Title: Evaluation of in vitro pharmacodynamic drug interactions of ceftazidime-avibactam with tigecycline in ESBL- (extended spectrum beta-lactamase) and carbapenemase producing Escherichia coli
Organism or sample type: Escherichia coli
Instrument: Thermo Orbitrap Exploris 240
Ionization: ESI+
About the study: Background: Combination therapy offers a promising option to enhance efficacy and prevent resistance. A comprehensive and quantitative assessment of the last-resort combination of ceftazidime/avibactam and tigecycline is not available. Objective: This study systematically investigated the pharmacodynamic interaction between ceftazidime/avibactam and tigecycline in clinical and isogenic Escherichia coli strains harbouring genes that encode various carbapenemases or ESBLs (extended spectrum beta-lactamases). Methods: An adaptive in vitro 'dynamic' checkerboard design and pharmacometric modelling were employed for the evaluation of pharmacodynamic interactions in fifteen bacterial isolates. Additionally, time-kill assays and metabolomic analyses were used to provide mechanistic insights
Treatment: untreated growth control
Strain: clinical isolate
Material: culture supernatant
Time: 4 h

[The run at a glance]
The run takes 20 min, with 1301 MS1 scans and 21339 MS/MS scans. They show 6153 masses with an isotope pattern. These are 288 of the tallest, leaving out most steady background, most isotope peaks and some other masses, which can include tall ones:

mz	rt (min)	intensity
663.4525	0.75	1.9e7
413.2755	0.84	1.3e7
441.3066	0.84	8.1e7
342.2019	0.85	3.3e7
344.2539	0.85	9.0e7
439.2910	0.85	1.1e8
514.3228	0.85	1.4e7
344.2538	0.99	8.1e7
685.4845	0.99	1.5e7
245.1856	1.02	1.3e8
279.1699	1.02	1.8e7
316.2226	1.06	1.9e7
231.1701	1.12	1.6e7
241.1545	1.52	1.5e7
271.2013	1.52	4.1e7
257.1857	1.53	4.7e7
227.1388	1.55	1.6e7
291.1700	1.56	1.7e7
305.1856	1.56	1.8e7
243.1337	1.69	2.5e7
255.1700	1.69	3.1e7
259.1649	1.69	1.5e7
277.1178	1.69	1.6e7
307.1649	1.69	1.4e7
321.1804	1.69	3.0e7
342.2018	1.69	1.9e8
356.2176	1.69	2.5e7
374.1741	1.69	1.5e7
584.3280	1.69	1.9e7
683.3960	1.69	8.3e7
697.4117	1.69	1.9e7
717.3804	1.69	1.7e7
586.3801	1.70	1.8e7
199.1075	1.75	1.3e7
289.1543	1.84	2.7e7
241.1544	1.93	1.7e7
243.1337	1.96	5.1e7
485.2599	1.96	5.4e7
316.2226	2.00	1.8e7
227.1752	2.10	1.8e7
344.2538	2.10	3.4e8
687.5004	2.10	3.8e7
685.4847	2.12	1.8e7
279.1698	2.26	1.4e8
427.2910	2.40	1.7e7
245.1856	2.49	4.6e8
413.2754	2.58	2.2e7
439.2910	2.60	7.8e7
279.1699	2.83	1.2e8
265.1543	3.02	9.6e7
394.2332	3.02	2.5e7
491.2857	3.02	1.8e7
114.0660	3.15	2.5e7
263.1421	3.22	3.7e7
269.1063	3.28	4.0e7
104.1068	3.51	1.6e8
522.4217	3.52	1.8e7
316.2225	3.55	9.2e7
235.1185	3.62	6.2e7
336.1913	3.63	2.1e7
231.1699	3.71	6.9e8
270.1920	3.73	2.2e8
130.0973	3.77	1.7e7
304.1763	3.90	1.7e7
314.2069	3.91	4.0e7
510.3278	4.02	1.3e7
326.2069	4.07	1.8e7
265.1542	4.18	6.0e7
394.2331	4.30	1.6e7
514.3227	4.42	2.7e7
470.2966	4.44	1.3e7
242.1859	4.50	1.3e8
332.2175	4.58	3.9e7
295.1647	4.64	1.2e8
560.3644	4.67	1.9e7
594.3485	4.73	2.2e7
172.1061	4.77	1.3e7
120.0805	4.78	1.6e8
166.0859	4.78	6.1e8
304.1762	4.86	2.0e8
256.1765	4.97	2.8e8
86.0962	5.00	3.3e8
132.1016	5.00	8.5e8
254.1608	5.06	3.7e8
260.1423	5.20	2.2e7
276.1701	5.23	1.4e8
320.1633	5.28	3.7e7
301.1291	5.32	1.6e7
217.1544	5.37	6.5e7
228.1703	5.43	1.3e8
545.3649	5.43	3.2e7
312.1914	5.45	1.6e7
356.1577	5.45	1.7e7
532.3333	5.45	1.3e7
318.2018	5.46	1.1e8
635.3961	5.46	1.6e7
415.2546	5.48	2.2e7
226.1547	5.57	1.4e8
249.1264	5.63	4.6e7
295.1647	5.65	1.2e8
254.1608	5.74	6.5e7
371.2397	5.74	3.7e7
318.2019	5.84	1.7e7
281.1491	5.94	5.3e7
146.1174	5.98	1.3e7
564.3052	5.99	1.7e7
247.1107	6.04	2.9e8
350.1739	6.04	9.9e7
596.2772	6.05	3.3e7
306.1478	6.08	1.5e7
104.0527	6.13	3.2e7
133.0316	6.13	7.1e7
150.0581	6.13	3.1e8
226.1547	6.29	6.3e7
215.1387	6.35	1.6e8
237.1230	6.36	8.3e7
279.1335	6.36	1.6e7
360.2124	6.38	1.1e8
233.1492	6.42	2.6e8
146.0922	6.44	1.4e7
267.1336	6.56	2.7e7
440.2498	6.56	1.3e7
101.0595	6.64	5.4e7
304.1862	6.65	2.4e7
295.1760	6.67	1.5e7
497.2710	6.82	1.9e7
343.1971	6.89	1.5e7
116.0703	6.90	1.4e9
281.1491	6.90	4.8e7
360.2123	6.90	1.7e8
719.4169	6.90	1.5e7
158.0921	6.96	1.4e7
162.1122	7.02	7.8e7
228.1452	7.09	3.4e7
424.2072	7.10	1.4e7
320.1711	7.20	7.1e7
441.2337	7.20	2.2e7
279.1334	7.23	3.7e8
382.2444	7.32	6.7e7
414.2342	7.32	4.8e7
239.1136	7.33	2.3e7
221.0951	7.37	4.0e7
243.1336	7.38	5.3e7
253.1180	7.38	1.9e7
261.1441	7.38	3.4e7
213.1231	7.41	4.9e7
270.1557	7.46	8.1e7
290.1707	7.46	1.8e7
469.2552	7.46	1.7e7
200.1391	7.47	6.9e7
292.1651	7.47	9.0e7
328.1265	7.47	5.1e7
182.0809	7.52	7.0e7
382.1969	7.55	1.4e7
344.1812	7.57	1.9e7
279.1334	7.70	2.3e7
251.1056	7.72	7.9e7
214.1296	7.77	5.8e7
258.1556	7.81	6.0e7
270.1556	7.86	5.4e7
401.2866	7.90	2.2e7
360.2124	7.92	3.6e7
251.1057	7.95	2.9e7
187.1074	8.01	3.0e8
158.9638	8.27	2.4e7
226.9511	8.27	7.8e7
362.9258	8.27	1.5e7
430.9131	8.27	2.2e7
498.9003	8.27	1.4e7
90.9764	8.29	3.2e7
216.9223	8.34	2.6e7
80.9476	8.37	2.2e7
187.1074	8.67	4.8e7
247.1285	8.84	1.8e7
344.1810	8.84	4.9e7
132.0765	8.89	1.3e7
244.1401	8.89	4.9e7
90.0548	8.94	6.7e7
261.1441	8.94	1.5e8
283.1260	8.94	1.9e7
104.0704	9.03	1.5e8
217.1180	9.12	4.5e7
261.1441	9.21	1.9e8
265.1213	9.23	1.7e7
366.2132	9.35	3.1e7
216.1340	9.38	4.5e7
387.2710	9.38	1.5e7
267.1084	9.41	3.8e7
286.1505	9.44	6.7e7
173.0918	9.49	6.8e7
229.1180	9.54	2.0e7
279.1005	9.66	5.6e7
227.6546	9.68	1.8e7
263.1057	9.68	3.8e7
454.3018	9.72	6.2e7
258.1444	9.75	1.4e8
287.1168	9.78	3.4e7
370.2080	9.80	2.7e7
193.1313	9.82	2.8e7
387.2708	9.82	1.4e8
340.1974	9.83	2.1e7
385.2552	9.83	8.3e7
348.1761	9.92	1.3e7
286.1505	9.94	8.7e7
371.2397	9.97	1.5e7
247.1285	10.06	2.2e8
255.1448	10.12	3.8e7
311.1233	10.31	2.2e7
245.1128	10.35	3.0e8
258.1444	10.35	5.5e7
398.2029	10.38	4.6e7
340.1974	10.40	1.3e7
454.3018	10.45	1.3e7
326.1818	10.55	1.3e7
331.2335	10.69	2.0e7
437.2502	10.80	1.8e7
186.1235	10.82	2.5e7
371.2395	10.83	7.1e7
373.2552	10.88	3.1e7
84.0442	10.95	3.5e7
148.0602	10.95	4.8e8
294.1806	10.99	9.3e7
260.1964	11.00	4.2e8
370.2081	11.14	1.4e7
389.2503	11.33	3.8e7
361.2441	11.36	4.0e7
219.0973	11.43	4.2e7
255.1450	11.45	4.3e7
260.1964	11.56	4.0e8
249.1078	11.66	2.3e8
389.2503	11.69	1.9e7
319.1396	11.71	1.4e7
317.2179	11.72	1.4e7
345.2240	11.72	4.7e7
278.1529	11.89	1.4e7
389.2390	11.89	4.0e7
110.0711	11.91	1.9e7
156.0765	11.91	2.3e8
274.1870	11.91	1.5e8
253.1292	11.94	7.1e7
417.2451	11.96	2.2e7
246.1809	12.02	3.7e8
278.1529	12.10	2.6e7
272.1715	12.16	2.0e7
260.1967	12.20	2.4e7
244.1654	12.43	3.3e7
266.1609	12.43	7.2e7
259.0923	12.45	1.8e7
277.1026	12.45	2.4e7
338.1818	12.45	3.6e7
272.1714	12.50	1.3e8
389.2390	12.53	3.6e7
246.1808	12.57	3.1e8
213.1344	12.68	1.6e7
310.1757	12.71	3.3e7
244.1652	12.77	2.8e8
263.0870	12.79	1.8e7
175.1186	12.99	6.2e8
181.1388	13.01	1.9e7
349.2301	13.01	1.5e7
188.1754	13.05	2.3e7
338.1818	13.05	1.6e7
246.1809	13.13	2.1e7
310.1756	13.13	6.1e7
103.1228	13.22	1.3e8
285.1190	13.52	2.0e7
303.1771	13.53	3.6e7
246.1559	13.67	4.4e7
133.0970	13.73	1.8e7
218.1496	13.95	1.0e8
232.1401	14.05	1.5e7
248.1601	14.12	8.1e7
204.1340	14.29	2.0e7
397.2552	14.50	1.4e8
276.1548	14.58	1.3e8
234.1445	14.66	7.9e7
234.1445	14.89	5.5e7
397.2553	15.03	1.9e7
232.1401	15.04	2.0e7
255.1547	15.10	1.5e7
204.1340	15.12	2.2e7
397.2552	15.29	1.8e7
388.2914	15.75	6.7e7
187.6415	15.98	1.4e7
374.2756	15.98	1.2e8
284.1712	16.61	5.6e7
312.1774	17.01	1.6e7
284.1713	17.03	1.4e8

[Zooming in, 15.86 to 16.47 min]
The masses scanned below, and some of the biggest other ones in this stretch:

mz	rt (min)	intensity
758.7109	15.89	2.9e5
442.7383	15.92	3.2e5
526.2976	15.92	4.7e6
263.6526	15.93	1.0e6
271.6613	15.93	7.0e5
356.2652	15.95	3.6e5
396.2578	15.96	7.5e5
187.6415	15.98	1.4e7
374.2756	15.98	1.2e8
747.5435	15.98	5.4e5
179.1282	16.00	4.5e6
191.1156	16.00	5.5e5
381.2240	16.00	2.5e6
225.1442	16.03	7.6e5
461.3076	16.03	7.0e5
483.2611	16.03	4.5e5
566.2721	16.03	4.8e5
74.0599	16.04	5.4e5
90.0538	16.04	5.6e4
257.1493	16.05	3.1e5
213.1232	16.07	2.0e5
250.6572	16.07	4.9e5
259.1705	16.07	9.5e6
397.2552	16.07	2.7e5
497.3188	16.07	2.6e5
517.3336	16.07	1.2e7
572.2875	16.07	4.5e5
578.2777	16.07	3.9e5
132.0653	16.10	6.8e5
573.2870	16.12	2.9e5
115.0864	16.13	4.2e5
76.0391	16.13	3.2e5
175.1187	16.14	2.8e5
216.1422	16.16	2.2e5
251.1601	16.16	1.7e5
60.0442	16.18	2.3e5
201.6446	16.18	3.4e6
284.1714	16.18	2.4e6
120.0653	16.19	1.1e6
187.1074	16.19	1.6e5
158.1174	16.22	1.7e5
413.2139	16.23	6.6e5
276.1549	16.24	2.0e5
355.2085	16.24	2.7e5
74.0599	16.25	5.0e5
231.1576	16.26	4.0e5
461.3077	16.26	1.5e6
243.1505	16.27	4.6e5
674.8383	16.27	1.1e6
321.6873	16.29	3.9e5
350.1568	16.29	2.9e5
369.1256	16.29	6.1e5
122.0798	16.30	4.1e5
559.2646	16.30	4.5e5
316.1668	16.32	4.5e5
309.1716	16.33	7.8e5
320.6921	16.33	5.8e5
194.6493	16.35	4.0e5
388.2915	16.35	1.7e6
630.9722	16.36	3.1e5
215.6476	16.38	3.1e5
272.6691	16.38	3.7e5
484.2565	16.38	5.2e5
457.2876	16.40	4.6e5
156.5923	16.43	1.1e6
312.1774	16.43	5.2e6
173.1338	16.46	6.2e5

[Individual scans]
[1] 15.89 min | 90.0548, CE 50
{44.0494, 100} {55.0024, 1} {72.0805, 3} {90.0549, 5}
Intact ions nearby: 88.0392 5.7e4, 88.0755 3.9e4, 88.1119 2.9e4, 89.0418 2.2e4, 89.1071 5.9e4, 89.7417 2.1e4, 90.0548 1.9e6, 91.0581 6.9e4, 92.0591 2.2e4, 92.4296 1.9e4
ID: C3H8NO2+; most likely C3H7NO2 as [M+H]+. No structure assigned.
Annotated peaks: m/z 44.0494 C2H6N+; m/z 90.0549 C3H8NO2+ (precursor)
Chance of each structure for C3H7NO2 [M+H]+: Alanine, CC(N)C(=O)O, p=30%; none of these, p=70%

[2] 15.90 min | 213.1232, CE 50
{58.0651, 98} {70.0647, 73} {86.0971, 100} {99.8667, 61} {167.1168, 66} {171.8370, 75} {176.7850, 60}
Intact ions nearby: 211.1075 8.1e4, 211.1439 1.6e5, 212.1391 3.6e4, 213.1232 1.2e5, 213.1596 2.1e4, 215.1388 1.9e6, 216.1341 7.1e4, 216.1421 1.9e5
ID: Ion formula C10H17N2O3+; adduct and structure open. This scan alone may not settle the call.
Annotated peaks: m/z 58.0651 C3H8N+; m/z 70.0647 C4H8N+; m/z 86.0971 C5H12N+; m/z 167.1168 C9H15N2O+

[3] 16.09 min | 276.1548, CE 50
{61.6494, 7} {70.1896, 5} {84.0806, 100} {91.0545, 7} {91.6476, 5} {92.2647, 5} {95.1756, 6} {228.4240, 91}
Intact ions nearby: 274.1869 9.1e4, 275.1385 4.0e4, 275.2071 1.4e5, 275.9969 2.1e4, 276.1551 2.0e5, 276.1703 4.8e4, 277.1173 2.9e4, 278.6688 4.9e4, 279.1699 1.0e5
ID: Best ion formula, uncertain: C11H22N3O5+. This scan alone may not settle the call.
Annotated peaks: m/z 84.0806 C5H10N+; m/z 91.0545 C7H7+

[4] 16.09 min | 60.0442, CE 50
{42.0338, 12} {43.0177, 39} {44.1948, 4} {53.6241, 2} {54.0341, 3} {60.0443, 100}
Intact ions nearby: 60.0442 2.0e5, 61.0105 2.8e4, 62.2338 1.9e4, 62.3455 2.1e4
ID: Ion formula C2H6NO+; adduct and structure open. May be an in-source fragment.
Annotated peaks: m/z 42.0338 C2H4N+; m/z 43.0177 C2H3O+; m/z 60.0443 C2H6NO+ (precursor)

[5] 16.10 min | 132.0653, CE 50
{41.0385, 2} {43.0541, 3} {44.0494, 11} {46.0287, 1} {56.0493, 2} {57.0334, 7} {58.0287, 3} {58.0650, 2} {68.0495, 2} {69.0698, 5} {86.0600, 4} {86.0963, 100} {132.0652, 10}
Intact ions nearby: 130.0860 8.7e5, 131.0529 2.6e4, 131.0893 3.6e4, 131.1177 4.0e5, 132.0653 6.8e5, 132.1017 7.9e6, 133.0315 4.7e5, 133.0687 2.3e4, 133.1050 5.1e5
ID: Ion formula C5H10NO3+; adduct and structure open. Some main peaks are unassigned, so the spectrum may be mixed. The spectrum may be mixed.

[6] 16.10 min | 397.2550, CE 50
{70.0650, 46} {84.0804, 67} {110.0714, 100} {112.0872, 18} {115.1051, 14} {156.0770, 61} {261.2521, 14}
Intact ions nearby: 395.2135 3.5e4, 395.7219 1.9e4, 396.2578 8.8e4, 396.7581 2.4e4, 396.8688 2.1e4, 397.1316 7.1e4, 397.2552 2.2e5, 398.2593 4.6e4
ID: [M+H]+ of C18H32N6O4; a weak lead is leucylhistidyllysine, CC(C)CC(N)C(=O)NC(Cc1cnc[nH]1)C(=O)NC(CCCCN)C(=O)O or something close to it.
Annotated peaks: m/z 70.0650 C4H8N+; m/z 84.0804 C5H10N+; m/z 110.0714 C5H8N3+; m/z 112.0872 C5H10N3+; m/z 156.0770 C6H10N3O2+

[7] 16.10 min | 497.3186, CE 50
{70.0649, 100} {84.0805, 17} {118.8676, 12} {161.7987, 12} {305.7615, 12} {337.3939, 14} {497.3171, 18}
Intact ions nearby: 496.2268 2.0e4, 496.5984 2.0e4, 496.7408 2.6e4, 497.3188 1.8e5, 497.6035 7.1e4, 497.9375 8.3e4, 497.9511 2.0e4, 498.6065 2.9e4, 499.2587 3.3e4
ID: [M+H]+ of C22H40N8O5; a weak lead is NCCCCC(NC(=O)C1CCCN1C(=O)C(N)CCCN=C(N)N)C(=O)N1CCCC1C(=O)O or something close to it. This scan alone may not settle the call.
Annotated peaks: m/z 70.0649 C4H8N+; m/z 84.0805 C5H10N+; m/z 497.3171 C22H41N8O5+ (precursor)
Chance of each structure for C22H40N8O5 [M+H]+: NCCCCC(NC(=O)C1CCCN1C(=O)C(N)CCCN=C(N)N)C(=O)N1CCCC1C(=O)O, p=27%; Postin, N=C(N)NCCCC(NC(=O)C(CCCCN)NC(=O)C1CCCN1C(=O)C1CCCN1)C(=O)O, p=5%; none of these, p=68%

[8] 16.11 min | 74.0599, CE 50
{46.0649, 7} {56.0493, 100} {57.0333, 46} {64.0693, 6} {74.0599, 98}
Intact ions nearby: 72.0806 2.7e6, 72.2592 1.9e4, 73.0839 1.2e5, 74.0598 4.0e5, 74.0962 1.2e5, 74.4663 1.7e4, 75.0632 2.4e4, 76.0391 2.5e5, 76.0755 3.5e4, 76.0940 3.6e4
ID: Ion formula C3H8NO+; adduct and structure open. May be an in-source fragment.
Annotated peaks: m/z 46.0649 C2H8N+; m/z 56.0493 C3H6N+; m/z 57.0333 C3H5O+; m/z 74.0599 C3H8NO+ (precursor)

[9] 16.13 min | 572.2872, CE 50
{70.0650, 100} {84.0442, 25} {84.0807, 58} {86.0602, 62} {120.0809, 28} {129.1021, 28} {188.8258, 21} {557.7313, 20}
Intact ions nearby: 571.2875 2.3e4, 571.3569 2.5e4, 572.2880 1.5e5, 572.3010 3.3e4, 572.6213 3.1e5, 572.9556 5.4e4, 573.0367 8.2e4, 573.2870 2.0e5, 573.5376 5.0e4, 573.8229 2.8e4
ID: By mass alone: 129.1021 C6H13N2O+, 120.0809 C8H10N+, 86.0602 C4H8NO+, 84.0807 C5H10N+, 84.0442 C4H6NO+, 70.0650 C4H8N+. Possible markers: 120.0809 (phenylalanine immonium), 84.0807 (lysine or pipecolate immonium), 84.0442 (glutamate or glutamine fragment). Formula: undetermined. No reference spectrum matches. The spectrum may be mixed.

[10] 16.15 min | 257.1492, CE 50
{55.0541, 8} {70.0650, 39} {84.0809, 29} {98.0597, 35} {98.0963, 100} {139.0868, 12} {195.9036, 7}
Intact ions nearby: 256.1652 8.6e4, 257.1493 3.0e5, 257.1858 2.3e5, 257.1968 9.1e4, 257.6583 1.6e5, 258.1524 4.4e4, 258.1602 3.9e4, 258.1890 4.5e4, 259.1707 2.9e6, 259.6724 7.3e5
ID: C12H21N2O4+; most likely C12H20N2O4 as [M+H]+. No structure assigned. Class: Carboxylic acids and derivatives. The spectrum may be mixed.
Annotated peaks: m/z 55.0541 C4H7+; m/z 70.0650 C4H8N+; m/z 84.0809 C5H10N+; m/z 98.0597 C5H8NO+; m/z 98.0963 C6H12N+; m/z 139.0868 C7H11N2O+
Chance of each structure for C12H20N2O4 [M+H]+: CCC(C)C(NC(=O)CN1CCCC1=O)C(=O)O, p=10%; CC(C)CC(NC(=O)C1CCCN1C=O)C(=O)O (in silico), p=6%; CCC(C)C(NC(=O)C1CCCN1C=O)C(=O)O (in silico), p=5%; CC(C)CC(NC(=O)CN1CCCC1=O)C(=O)O, p=3%; none of these, p=76%

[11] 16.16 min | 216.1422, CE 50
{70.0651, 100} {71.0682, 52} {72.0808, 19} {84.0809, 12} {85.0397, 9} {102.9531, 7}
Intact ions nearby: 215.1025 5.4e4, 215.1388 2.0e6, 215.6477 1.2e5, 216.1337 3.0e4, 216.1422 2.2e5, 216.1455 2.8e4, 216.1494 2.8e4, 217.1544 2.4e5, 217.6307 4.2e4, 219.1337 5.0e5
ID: Likely H-Pro-Val-OH, CC(C)C(NC(=O)C1CCCN1)C(=O)O or a close isomer (C10H18N2O3, [M+H]+). What was isolated is the M+1 isotope of that ion.

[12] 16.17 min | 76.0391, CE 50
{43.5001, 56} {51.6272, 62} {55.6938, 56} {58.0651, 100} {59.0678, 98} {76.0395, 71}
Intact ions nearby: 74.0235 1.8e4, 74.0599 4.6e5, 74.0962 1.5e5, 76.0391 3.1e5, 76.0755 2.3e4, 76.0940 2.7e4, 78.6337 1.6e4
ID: Best ion formula, uncertain: C2H6NO2+. Some main peaks are unassigned, so the spectrum may be mixed.

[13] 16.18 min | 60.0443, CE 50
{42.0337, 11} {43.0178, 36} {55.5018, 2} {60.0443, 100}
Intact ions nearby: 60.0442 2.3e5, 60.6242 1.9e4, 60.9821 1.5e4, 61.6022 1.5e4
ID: [M+H]+ of C2H5NO; a weak lead is Acetamide, CC(N)=O or something close to it. Class: Carboximidic acids and derivatives.
Annotated peaks: m/z 42.0337 C2H4N+; m/z 43.0178 C2H3O+; m/z 60.0443 C2H6NO+ (precursor)
Chance of each structure for C2H5NO [M+H]+: Acetamide, CC(N)=O, p=48%; none of these, p=52%

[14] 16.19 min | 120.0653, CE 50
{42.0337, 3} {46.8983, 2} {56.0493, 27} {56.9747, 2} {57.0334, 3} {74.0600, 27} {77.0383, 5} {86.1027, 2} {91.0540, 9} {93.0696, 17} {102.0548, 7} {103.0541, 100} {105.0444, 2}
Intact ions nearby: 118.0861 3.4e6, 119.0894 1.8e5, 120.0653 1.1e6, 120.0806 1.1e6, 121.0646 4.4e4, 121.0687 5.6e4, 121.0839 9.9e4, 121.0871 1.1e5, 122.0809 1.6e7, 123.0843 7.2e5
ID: Ion formula C4H10NO3+; adduct and structure open. The spectrum may be mixed.

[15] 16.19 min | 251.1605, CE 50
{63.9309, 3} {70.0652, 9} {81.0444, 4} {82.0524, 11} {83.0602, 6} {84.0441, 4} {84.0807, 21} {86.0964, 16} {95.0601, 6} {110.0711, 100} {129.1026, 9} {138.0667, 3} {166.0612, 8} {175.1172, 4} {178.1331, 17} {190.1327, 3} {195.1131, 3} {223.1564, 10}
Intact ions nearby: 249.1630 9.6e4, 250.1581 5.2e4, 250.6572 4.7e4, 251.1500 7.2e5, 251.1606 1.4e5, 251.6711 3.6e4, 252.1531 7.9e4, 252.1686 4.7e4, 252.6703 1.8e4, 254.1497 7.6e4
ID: By mass alone: 110.0711 C5H8N3+, 86.0964 C5H12N+, 84.0807 C5H10N+, 70.0652 C4H8N+. Possible markers: 110.0711 (histidine immonium), 86.0964 (leucine or isoleucine immonium), 84.0807 (lysine or pipecolate immonium). Tentative formulas, best first: C11H19N6O+ 0.08. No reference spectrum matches. The spectrum may be mixed.

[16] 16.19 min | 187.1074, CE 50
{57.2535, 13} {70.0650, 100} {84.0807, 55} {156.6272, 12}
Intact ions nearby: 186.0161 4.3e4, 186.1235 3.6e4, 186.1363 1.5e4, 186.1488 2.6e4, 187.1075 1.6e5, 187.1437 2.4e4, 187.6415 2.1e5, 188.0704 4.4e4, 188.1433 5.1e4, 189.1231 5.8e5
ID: Ion formula C8H15N2O3+; adduct and structure open.
Annotated peaks: m/z 70.0650 C4H8N+; m/z 84.0807 C5H10N+

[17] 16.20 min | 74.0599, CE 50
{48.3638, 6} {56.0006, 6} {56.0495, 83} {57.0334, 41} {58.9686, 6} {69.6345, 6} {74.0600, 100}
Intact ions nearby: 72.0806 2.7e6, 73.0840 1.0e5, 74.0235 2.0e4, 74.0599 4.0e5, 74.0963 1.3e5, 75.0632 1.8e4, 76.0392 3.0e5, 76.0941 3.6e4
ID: Ion formula C3H8NO+; adduct and structure open. May be an in-source fragment.
Annotated peaks: m/z 56.0495 C3H6N+; m/z 57.0334 C3H5O+; m/z 74.0600 C3H8NO+ (precursor)

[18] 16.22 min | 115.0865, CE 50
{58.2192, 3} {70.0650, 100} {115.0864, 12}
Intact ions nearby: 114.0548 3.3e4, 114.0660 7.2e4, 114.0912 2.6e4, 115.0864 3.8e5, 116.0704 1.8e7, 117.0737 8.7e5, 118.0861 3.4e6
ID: Ion formula C5H11N2O+; adduct and structure open. This scan alone may not settle the call.
Annotated peaks: m/z 70.0650 C4H8N+; m/z 115.0864 C5H11N2O+ (precursor)

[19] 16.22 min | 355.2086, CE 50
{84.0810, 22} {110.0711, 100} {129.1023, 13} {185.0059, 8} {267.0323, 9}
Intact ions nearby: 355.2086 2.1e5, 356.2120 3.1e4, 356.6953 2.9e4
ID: [M+H]+ of C15H26N6O4; a weak lead is CC(NC(=O)C(CCCCN)NC(=O)C(N)Cc1cnc[nH]1)C(=O)O or something close to it. Class: Polypeptides.
Annotated peaks: m/z 84.0810 C5H10N+; m/z 110.0711 C5H8N3+; m/z 129.1023 C6H13N2O+
Chance of each structure for C15H26N6O4 [M+H]+: CC(NC(=O)C(CCCCN)NC(=O)C(N)Cc1cnc[nH]1)C(=O)O, p=12%; none of these, p=88%

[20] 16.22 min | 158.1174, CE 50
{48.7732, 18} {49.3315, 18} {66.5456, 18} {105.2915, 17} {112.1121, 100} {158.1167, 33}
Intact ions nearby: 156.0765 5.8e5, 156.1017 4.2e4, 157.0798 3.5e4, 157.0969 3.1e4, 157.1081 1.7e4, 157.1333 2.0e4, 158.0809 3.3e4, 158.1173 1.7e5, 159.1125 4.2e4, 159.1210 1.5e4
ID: Ion formula C8H16NO2+; adduct and structure open. This scan alone may not settle the call.
Annotated peaks: m/z 112.1121 C7H14N+; m/z 158.1167 C8H16NO2+ (precursor)

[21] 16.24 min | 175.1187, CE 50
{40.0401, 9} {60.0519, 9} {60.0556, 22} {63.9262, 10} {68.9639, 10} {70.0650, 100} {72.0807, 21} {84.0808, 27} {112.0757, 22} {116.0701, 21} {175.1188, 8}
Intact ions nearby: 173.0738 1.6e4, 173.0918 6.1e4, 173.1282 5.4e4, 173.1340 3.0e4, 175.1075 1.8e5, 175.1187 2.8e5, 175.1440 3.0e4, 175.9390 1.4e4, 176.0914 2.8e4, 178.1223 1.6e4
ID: Likely Arginine, NC(N)=NCCCC(N)C(=O)O (C6H14N4O2, [M+H]+). Class: Carboxylic acids and derivatives.
Annotated peaks: m/z 70.0650 C4H8N+; m/z 72.0807 C4H10N+; m/z 84.0808 C5H10N+; m/z 116.0701 C5H10NO2+ from *CCCC(N)C(=O)O; m/z 175.1188 C6H15N4O2+ (precursor)
Chance of each structure for C6H14N4O2 [M+H]+: Arginine, NC(N)=NCCCC(N)C(=O)O, p=73%; none of these, p=27%

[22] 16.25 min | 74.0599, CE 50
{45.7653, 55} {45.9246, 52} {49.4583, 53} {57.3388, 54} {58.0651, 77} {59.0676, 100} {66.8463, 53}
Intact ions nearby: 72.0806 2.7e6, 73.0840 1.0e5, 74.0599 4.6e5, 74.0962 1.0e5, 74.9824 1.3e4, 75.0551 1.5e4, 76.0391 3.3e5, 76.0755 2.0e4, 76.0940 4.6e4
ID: Ion formula C3H8NO+; adduct and structure open. This scan alone may not settle the call. Some main peaks are unassigned, so the spectrum may be mixed.

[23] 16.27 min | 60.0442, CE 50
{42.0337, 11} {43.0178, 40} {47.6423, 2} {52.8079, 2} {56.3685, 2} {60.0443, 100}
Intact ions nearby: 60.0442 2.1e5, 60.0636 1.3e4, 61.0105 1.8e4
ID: [M+H]+ of C2H5NO; a weak lead is Acetamide, CC(N)=O or something close to it. Class: Carboximidic acids and derivatives.
Annotated peaks: m/z 42.0337 C2H4N+; m/z 43.0178 C2H3O+; m/z 60.0443 C2H6NO+ (precursor)
Chance of each structure for C2H5NO [M+H]+: Acetamide, CC(N)=O, p=48%; none of these, p=52%

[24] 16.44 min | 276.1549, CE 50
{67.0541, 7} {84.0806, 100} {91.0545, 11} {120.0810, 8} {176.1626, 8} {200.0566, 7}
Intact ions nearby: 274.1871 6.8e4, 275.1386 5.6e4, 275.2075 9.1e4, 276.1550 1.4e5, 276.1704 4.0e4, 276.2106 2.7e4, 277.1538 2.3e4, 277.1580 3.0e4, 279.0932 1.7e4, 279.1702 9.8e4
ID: C11H22N3O5+; most likely C11H21N3O5 as [M+H]+. No structure assigned. This scan alone may not settle the call.
Annotated peaks: m/z 67.0541 C5H7+; m/z 84.0806 C5H10N+; m/z 91.0545 C7H7+; m/z 120.0810 C8H10N+
Chance of each structure for C11H21N3O5 [M+H]+: lysylglutamic acid, NCCCCC(N)C(=O)NC(CCC(=O)O)C(=O)O, p=34%; gamma-Glutamyllysine, NCCCCC(NC(=O)CCC(N)C(=O)O)C(=O)O, p=10%; none of these, p=56%

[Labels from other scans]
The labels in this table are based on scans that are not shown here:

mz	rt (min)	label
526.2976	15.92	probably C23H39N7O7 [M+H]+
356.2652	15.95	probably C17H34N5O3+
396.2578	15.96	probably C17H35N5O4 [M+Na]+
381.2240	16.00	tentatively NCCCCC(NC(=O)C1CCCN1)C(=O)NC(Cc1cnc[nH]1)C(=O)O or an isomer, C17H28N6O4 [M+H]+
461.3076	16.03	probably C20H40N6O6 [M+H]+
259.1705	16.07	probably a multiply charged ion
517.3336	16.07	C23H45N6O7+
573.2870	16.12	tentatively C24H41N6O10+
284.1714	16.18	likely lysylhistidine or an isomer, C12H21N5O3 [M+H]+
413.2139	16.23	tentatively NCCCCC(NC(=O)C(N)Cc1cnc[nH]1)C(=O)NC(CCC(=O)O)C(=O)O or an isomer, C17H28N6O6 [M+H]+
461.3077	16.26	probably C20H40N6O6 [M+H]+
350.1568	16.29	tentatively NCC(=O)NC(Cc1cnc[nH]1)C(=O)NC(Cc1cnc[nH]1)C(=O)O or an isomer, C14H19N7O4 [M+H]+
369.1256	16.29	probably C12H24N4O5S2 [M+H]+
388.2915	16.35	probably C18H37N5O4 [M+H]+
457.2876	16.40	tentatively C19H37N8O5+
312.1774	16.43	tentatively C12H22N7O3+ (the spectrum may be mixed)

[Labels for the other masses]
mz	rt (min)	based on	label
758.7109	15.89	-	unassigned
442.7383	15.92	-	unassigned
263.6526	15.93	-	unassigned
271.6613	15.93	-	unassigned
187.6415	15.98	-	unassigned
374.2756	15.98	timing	probably [M+H]+ of the molecule that gives 396.2578 (C17H35N5O4)
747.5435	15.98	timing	probably [2M+H]+ of the molecule that gives 396.2578 (C17H35N5O4)
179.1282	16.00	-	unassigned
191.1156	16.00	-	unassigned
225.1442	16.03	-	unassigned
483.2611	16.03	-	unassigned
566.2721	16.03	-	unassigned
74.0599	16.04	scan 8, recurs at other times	C3H8NO+ (perhaps background, or a peak's tail)
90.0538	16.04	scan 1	probably C3H7NO2 [M+H]+
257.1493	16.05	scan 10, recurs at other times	probably C12H20N2O4 [M+H]+ (the spectrum may be mixed) (perhaps background, or a peak's tail)
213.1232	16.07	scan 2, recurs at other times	probably C10H17N2O3+ (perhaps background, or a peak's tail)
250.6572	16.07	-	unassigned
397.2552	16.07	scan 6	tentatively leucylhistidyllysine or an isomer, C18H32N6O4 [M+H]+
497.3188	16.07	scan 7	tentatively NCCCCC(NC(=O)C1CCCN1C(=O)C(N)CCCN=C(N)N)C(=O)N1CCCC1C(=O)O or an isomer, C22H40N8O5 [M+H]+
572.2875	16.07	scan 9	unassigned
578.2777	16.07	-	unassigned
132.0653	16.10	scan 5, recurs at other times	probably C5H10NO3+ (the spectrum may be mixed) (perhaps background, or a peak's tail)
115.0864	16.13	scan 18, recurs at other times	probably C5H11N2O+ (perhaps background, or a peak's tail)
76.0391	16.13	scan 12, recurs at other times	tentatively C2H6NO2+ (the spectrum may be mixed) (perhaps background, or a peak's tail)
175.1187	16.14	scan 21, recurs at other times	likely Arginine, C6H14N4O2 [M+H]+ (perhaps background, or a peak's tail)
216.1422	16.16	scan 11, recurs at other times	perhaps an isotope peak of C10H19N2O3+ (perhaps background, or a peak's tail)
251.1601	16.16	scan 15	unassigned
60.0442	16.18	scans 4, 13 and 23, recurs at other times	tentatively Acetamide or an isomer, C2H5NO [M+H]+ (perhaps background, or a peak's tail)
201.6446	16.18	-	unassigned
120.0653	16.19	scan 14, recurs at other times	probably C4H10NO3+ (the spectrum may be mixed) (perhaps background, or a peak's tail)
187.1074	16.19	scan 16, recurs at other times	C8H15N2O3+ (perhaps background, or a peak's tail)
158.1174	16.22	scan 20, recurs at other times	probably C8H16NO2+ (perhaps background, or a peak's tail)
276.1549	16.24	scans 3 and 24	probably C11H21N3O5 [M+H]+
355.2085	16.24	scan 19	tentatively CC(NC(=O)C(CCCCN)NC(=O)C(N)Cc1cnc[nH]1)C(=O)O or an isomer, C15H26N6O4 [M+H]+
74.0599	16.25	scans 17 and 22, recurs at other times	C3H8NO+ (perhaps background, or a peak's tail)
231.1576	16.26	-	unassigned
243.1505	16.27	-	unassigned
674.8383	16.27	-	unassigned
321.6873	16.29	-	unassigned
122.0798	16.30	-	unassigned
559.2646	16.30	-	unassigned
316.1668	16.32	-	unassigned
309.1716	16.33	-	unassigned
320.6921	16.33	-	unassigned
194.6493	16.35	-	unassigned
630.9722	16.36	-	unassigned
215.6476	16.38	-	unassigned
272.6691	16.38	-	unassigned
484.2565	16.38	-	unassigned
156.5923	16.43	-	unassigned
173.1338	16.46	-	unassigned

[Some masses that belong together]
- At 15.96 min, 3 masses probably come from one molecule, C17H35N5O4: 396.2578 [M+Na]+, 374.2756 [M+H]+ and 747.5435 [2M+H]+.